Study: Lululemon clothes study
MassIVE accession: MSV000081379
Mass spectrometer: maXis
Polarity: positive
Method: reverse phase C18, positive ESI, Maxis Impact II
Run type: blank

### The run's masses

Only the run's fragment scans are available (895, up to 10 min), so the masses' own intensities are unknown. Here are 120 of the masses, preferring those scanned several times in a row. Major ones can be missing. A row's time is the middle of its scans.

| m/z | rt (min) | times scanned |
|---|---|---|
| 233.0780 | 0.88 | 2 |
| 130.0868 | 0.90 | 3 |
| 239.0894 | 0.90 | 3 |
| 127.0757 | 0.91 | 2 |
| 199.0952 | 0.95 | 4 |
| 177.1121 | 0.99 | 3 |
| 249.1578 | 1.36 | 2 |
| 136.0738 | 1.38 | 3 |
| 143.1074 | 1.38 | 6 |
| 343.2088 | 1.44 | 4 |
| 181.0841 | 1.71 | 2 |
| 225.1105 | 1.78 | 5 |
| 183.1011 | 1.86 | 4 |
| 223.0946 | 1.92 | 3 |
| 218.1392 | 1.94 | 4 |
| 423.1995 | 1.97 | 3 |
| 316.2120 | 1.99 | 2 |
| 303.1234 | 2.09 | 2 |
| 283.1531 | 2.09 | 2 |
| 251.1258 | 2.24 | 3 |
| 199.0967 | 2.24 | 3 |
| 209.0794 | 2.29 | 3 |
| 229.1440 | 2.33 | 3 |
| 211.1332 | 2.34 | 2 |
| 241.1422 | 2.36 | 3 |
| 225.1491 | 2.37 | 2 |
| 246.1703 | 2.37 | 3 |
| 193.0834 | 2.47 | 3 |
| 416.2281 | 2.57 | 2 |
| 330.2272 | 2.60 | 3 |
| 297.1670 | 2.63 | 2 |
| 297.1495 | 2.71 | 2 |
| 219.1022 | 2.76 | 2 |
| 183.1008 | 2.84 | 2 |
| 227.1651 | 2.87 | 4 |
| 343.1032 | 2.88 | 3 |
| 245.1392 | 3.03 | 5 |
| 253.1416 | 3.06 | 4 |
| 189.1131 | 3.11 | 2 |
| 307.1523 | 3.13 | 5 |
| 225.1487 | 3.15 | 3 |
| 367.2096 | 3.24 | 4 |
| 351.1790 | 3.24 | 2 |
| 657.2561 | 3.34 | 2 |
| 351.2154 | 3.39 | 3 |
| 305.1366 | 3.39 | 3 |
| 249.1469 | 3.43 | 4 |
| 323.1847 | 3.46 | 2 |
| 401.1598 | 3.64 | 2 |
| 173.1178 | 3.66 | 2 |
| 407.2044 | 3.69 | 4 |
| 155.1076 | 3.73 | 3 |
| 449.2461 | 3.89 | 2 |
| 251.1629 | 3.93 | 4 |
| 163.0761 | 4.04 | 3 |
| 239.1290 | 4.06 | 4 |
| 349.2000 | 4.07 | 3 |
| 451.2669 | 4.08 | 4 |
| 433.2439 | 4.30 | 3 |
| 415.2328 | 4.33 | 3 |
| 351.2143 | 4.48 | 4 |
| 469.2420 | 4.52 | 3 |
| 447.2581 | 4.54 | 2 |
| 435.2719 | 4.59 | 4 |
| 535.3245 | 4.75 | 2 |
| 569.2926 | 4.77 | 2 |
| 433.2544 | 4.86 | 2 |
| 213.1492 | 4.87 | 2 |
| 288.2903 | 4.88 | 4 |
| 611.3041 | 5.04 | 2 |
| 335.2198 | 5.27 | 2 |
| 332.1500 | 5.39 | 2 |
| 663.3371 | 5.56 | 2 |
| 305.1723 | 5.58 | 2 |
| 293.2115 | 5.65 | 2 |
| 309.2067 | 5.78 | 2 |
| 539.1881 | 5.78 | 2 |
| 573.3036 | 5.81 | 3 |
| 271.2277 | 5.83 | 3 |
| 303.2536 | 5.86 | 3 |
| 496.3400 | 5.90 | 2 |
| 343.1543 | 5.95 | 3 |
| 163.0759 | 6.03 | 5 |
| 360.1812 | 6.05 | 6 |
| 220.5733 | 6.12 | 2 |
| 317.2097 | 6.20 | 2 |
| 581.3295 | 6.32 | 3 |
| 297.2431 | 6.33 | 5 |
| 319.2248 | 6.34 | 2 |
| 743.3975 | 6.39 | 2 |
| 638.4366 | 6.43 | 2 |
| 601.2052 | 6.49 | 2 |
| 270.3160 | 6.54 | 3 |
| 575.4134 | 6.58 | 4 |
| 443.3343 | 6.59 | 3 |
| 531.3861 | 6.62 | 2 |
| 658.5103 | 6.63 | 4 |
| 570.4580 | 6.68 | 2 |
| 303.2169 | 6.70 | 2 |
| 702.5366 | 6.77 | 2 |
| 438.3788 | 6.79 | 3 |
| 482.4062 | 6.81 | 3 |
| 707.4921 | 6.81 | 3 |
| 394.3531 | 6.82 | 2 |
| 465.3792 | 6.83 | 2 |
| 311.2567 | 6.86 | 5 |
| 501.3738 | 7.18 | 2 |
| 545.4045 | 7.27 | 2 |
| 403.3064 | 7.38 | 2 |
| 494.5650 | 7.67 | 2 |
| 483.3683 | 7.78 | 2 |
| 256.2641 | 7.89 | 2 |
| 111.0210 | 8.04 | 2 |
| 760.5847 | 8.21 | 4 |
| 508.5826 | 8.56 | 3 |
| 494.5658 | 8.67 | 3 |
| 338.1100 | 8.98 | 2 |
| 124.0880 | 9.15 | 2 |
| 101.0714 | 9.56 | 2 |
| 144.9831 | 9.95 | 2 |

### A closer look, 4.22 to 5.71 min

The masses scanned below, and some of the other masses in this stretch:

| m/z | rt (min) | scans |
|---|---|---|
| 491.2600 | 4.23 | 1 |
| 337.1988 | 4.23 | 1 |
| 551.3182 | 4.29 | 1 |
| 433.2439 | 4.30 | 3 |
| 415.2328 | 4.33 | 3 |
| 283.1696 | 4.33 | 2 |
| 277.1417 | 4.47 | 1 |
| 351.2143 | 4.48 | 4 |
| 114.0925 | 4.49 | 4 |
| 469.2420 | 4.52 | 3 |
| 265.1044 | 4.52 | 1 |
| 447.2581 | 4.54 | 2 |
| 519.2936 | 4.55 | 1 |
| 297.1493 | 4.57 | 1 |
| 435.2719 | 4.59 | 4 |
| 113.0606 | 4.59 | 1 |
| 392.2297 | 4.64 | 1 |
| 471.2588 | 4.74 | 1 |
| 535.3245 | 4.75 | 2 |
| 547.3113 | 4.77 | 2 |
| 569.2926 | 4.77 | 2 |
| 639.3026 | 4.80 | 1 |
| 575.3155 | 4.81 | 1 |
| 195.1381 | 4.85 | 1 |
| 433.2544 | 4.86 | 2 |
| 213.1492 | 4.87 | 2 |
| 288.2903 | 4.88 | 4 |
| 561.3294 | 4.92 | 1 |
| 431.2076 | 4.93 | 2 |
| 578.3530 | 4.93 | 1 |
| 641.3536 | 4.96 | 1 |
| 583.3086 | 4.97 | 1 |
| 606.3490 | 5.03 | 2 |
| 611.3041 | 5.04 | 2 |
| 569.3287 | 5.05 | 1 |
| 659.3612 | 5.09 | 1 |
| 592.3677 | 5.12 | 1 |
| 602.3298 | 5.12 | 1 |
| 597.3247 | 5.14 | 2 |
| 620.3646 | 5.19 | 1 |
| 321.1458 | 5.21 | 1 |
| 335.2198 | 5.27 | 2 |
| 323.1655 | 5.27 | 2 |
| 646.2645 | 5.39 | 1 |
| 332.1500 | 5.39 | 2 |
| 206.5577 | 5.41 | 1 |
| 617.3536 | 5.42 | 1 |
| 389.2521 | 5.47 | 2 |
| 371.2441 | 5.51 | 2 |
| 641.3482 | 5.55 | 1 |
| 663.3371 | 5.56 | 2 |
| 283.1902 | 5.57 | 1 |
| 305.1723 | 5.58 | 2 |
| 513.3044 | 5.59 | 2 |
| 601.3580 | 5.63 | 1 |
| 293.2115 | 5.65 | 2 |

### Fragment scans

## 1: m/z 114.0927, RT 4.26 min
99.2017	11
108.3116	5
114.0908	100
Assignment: Best ion formula, uncertain: C6H12NO+. This scan alone may not settle the call.

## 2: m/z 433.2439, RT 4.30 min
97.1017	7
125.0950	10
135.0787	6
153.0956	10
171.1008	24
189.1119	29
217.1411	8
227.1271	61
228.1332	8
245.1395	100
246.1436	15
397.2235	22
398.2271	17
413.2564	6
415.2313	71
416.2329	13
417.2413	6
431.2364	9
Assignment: Best ion formula, uncertain: C21H37O9+.
Peaks:
  97.1017 C7H13+
  125.0950 C8H13O+
  135.0787 C9H11O+
  171.1008 C9H15O3+
  189.1119 C9H17O4+
  217.1411 C11H21O4+
  227.1271 C12H19O4+
  245.1395 C12H21O5+
  397.2235 C21H33O7+ loss of 2 H2O
  415.2313 C21H35O8+ loss of H2O

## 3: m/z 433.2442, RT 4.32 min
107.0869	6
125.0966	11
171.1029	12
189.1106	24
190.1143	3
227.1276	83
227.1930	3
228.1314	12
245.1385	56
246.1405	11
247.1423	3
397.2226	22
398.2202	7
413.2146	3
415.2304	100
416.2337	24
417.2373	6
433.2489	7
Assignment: Best ion formula, uncertain: C21H37O9+.
Peaks:
  107.0869 C8H11+
  125.0966 C8H13O+
  171.1029 C9H15O3+
  189.1106 C9H17O4+
  227.1276 C12H19O4+
  245.1385 C12H21O5+
  397.2226 C21H33O7+ loss of 2 H2O
  415.2304 C21H35O8+ loss of H2O

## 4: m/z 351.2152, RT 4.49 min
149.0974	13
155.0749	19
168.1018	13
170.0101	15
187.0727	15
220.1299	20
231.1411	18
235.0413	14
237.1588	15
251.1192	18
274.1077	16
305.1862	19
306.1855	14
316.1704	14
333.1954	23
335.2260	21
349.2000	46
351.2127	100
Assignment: Best ion formula, uncertain: C20H31O5+. This scan alone may not settle the call. Much of the strong signal is not assigned to this ion.

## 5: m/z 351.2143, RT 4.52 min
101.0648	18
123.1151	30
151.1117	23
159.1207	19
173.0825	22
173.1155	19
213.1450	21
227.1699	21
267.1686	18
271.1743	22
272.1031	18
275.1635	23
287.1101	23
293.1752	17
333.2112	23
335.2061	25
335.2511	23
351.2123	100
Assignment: Best ion formula, uncertain: C20H31O5+. This scan alone may not settle the call. Much of the strong signal is not assigned to this ion.

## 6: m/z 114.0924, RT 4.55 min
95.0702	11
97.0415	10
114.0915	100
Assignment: Composition C6H12NO+; not identified further. This scan alone may not settle the call.

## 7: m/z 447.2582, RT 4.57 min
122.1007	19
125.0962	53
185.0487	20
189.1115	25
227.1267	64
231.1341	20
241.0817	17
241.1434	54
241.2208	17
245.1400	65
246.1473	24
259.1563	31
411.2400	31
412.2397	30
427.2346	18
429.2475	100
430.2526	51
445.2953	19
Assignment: Best ion formula, uncertain: C22H39O9+.
Peaks:
  125.0962 C8H13O+
  189.1115 C9H17O4+
  227.1267 C12H19O4+
  241.1434 C13H21O4+
  245.1400 C12H21O5+
  259.1563 C13H23O5+
  411.2400 C22H35O7+ loss of 2 H2O
  429.2475 C22H37O8+ loss of H2O

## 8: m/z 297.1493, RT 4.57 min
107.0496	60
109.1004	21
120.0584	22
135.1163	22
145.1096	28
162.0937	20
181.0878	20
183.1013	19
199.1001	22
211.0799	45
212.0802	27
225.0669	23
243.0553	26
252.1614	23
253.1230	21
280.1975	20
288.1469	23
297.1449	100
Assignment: Composition C19H21O3+; not identified further. This scan alone may not settle the call. Much of the strong signal is not assigned to this ion.

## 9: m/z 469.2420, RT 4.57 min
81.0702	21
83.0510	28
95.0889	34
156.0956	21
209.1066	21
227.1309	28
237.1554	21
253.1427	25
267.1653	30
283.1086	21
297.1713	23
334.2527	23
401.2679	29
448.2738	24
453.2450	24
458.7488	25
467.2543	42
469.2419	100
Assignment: Composition C22H38NaO9+; not identified further. Another ion of the same compound would help confirm this.

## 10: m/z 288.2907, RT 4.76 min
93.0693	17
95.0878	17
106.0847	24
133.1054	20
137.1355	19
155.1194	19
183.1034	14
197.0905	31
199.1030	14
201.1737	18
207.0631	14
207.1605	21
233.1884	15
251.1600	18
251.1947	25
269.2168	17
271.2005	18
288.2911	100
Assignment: Best ion formula, uncertain: C17H38NO2+. This scan alone may not settle the call. Much of the strong signal is not assigned to this ion.

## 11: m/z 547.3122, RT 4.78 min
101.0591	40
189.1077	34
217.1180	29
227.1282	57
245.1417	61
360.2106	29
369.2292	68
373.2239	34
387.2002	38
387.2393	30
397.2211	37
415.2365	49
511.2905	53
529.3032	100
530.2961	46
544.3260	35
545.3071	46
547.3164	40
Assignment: Precursor loses H2O to 529.3032, 2 H2O to 511.2905. Ranked ion formulas (unconfirmed): C33H43N2O5+ 0.27. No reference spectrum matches.

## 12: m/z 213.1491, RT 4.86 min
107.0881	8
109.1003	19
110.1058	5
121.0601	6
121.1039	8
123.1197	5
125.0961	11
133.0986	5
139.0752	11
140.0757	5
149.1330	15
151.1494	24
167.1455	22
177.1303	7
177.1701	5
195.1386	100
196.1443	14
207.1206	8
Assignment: Likely formula C12H20O3 ([M+H]+, ion C12H21O3+). This scan alone may not settle the call.
Peaks:
  109.1003 C8H13+
  125.0961 C8H13O+ loss of C4H8O2
  139.0752 C8H11O2+ loss of C4H10O
  149.1330 C11H17+ loss of CH2O2 + H2O
  151.1494 C11H19+ loss of CH2O3
  195.1386 C12H19O2+ loss of H2O

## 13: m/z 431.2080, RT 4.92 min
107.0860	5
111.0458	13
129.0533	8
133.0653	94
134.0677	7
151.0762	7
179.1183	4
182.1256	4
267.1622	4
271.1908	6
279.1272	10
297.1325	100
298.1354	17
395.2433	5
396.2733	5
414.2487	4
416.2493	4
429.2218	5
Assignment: Likely formula C24H30O7 ([M+H]+, ion C24H31O7+). This scan alone may not settle the call.
Peaks:
  107.0860 C8H11+
  111.0458 C6H7O2+
  129.0533 C6H9O3+
  133.0653 C9H9O+
  151.0762 C9H11O2+
  267.1622 C15H23O4+
  297.1325 C15H21O6+

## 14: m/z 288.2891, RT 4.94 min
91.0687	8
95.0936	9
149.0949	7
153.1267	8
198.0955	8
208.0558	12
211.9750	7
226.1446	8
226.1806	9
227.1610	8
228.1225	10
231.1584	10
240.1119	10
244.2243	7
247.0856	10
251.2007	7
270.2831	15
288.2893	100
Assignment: Best ion formula, uncertain: C17H38NO2+. This scan alone may not settle the call.

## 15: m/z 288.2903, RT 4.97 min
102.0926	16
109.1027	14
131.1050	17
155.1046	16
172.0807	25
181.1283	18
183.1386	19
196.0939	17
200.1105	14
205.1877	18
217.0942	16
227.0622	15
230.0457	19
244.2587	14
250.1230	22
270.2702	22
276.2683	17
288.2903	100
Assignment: Best ion formula, uncertain: C17H38NO2+. Much of the strong signal is not assigned to this ion.

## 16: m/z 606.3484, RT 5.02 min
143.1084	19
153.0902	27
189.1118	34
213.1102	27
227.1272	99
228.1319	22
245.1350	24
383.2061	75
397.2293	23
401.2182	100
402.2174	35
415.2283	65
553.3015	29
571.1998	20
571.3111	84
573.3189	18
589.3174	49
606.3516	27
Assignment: Composition C29H52NO12+; not identified further. Class: Glycerolipids.
Peaks:
  143.1084 C8H15O2+
  153.0902 C9H13O2+
  189.1118 C9H17O4+
  213.1102 C11H17O4+
  227.1272 C12H19O4+
  245.1350 C19H17+
  383.2061 C20H31O7+
  401.2182 C20H33O8+
  415.2283 C21H35O8+
  553.3015 C29H45O10+ loss of 2 H2O + NH3
  571.3111 C29H47O11+ loss of H2O + NH3
  589.3174 C29H49O12+ loss of NH3
  606.3516 precursor

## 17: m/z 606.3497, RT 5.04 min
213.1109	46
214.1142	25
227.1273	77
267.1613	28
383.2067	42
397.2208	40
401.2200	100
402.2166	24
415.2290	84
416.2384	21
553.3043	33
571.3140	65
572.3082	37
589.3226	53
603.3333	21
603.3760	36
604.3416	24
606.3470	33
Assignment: Composition C29H52NO12+; not identified further. Class: Glycerolipids.
Peaks:
  213.1109 C11H17O4+
  227.1273 C12H19O4+
  267.1613 C15H23O4+
  383.2067 C20H31O7+
  397.2208 C21H33O7+
  401.2200 C20H33O8+
  402.2166 C19H32NO8+
  415.2290 C21H35O8+
  553.3043 C29H45O10+ loss of 2 H2O + NH3
  571.3140 C29H47O11+ loss of H2O + NH3
  572.3082 C28H46NO11+
  589.3226 C29H49O12+ loss of NH3
  606.3470 precursor

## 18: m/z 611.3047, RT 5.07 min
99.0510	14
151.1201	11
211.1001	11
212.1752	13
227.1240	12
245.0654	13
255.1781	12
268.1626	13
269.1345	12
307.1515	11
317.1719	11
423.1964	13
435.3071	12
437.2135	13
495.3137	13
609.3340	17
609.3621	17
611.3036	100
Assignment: Composition C29H48NaO12+; not identified further. Class: Glycerolipids. Another ion of the same compound would help confirm this.
Peaks:
  227.1240 C10H20NaO4+
  423.1964 C20H32NaO8+
  611.3036 precursor

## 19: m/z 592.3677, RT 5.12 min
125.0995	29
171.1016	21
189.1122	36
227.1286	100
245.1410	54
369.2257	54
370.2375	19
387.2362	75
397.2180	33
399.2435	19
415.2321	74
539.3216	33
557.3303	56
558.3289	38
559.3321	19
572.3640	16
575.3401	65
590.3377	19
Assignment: Composition C29H54NO11+; not identified further.
Peaks:
  171.1016 C9H15O3+
  189.1122 C9H17O4+
  227.1286 C12H19O4+
  369.2257 C20H33O6+
  387.2362 C20H35O7+
  415.2321 C21H35O8+
  539.3216 C29H47O9+ loss of 2 H2O + NH3
  557.3303 C29H49O10+ loss of H2O + NH3
  558.3289 C28H48NO10+
  575.3401 C29H51O11+ loss of NH3

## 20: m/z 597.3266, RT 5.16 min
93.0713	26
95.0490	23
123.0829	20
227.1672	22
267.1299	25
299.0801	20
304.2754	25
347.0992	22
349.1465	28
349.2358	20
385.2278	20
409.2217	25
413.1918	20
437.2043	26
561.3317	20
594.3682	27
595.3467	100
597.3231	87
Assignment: Composition C29H50NaO11+; not identified further. Another ion of the same compound would help confirm this.

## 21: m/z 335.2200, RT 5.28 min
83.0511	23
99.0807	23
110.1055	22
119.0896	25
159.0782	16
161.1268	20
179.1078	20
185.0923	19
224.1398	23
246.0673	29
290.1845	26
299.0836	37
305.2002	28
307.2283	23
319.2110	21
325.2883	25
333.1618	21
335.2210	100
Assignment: Best ion formula, uncertain: C18H32NaO4+. Another ion of the same compound would help confirm this.

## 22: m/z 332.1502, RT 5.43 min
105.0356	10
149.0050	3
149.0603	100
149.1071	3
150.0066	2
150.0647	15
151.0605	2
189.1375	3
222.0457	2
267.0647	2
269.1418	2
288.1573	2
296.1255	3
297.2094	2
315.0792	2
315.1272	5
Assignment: Likely formula C18H18O5 ([M+NH4]+, ion C18H22NO5+). This scan alone may not settle the call.
Ranked candidates for C18H18O5 [M+NH4]+:
  Diethylene glycol dibenzoate, O=C(OCCOCCOC(=O)c1ccccc1)c1ccccc1 0.32
  something else 0.68
Peaks:
  149.0603 C9H9O2+

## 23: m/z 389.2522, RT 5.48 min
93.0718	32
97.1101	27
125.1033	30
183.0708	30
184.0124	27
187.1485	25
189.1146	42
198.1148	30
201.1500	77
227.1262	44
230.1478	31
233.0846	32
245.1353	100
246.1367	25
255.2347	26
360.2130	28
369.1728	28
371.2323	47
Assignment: Composition C20H37O7+; not identified further. This scan alone may not settle the call. Much of the strong signal is not assigned to this ion.

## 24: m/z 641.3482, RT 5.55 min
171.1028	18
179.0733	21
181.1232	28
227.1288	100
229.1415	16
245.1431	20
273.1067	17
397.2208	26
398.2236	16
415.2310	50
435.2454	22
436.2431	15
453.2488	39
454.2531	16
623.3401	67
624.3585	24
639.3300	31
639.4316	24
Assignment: Formula C38H45FN4O4 ([M+H]+), rings plus double bonds: 18. No structure assigned.
Peaks:
  623.3401 C38H44FN4O3+ loss of H2O

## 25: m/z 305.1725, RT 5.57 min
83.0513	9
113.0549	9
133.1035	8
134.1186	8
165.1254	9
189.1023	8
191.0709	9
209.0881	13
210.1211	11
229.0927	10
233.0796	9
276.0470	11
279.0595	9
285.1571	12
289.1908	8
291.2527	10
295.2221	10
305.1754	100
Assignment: Composition C16H26NaO4+; not identified further. Another ion of the same compound would help confirm this.

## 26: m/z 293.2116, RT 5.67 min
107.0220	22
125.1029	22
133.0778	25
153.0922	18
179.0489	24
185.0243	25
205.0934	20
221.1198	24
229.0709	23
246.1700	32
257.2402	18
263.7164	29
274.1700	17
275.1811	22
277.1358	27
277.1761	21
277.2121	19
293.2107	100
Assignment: Best ion formula, uncertain: C18H29O3+. This scan alone may not settle the call. Much of the strong signal is not assigned to this ion.

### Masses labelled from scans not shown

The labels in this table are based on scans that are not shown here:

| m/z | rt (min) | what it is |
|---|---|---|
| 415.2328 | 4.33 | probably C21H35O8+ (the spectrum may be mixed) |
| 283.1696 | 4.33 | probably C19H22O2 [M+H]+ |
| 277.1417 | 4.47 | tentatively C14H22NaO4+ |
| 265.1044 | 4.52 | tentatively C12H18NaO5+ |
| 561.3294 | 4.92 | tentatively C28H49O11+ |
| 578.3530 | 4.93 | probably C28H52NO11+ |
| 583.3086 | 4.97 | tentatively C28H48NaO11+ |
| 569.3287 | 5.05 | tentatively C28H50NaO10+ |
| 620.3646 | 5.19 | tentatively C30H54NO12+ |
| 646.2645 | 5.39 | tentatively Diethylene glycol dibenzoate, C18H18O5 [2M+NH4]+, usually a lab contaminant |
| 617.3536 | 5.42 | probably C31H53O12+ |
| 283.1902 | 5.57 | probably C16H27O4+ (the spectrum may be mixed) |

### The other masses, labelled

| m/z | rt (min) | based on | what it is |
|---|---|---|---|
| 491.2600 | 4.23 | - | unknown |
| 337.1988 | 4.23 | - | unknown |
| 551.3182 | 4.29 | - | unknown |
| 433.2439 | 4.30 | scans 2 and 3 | tentatively C21H37O9+ |
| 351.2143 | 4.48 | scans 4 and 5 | tentatively C20H31O5+ (the spectrum may be mixed) |
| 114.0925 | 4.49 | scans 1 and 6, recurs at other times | tentatively C6H12NO+ (perhaps background, or a peak's tail) |
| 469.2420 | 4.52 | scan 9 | probably C22H38NaO9+ |
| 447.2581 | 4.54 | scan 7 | tentatively C22H39O9+ |
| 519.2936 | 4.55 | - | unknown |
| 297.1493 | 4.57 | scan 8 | probably C19H21O3+ (the spectrum may be mixed) |
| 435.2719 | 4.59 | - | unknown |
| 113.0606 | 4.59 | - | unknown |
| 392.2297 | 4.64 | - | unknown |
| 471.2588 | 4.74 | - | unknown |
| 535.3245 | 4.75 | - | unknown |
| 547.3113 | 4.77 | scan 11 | unknown |
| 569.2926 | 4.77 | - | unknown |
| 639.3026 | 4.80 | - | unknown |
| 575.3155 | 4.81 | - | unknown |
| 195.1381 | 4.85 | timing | probably [M+H-H2O]+ of the molecule that gives 213.1492 (C12H20O3) |
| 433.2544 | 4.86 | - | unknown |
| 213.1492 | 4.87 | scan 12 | probably C12H20O3 [M+H]+ |
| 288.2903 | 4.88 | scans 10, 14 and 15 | tentatively C17H38NO2+ (the spectrum may be mixed) |
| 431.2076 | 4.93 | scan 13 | probably C24H30O7 [M+H]+ |
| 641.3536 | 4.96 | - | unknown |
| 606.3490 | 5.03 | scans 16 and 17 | C29H52NO12+ |
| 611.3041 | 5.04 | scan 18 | probably C29H48NaO12+ |
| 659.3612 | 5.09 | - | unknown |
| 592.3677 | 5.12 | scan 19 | C29H54NO11+ |
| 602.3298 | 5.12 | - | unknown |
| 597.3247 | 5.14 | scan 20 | probably C29H50NaO11+ |
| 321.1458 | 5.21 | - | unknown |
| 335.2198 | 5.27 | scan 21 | tentatively C18H32NaO4+ |
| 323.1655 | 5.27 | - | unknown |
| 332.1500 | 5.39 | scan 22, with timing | probably [M+NH4]+ of the molecule that gives 646.2645 (tentatively Diethylene glycol dibenzoate), usually a lab contaminant |
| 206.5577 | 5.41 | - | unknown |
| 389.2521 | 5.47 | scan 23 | probably C20H37O7+ (the spectrum may be mixed) |
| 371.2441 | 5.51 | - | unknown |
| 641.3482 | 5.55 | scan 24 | probably C38H45FN4O4 [M+H]+ |
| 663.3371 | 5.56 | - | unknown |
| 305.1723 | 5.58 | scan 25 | probably C16H26NaO4+ |
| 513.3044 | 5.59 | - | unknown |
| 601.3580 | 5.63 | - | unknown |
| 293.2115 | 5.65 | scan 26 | tentatively C18H29O3+ (the spectrum may be mixed) |

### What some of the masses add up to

- At 4.87 min, 2 masses probably come from one molecule, C12H20O3: 213.1492 [M+H]+ and 195.1381 [M+H-H2O]+.
- At 5.39 min, 2 masses probably come from one molecule, tentatively Diethylene glycol dibenzoate (C18H18O5), usually a lab contaminant: 646.2645 [2M+NH4]+ and 332.1500 [M+NH4]+.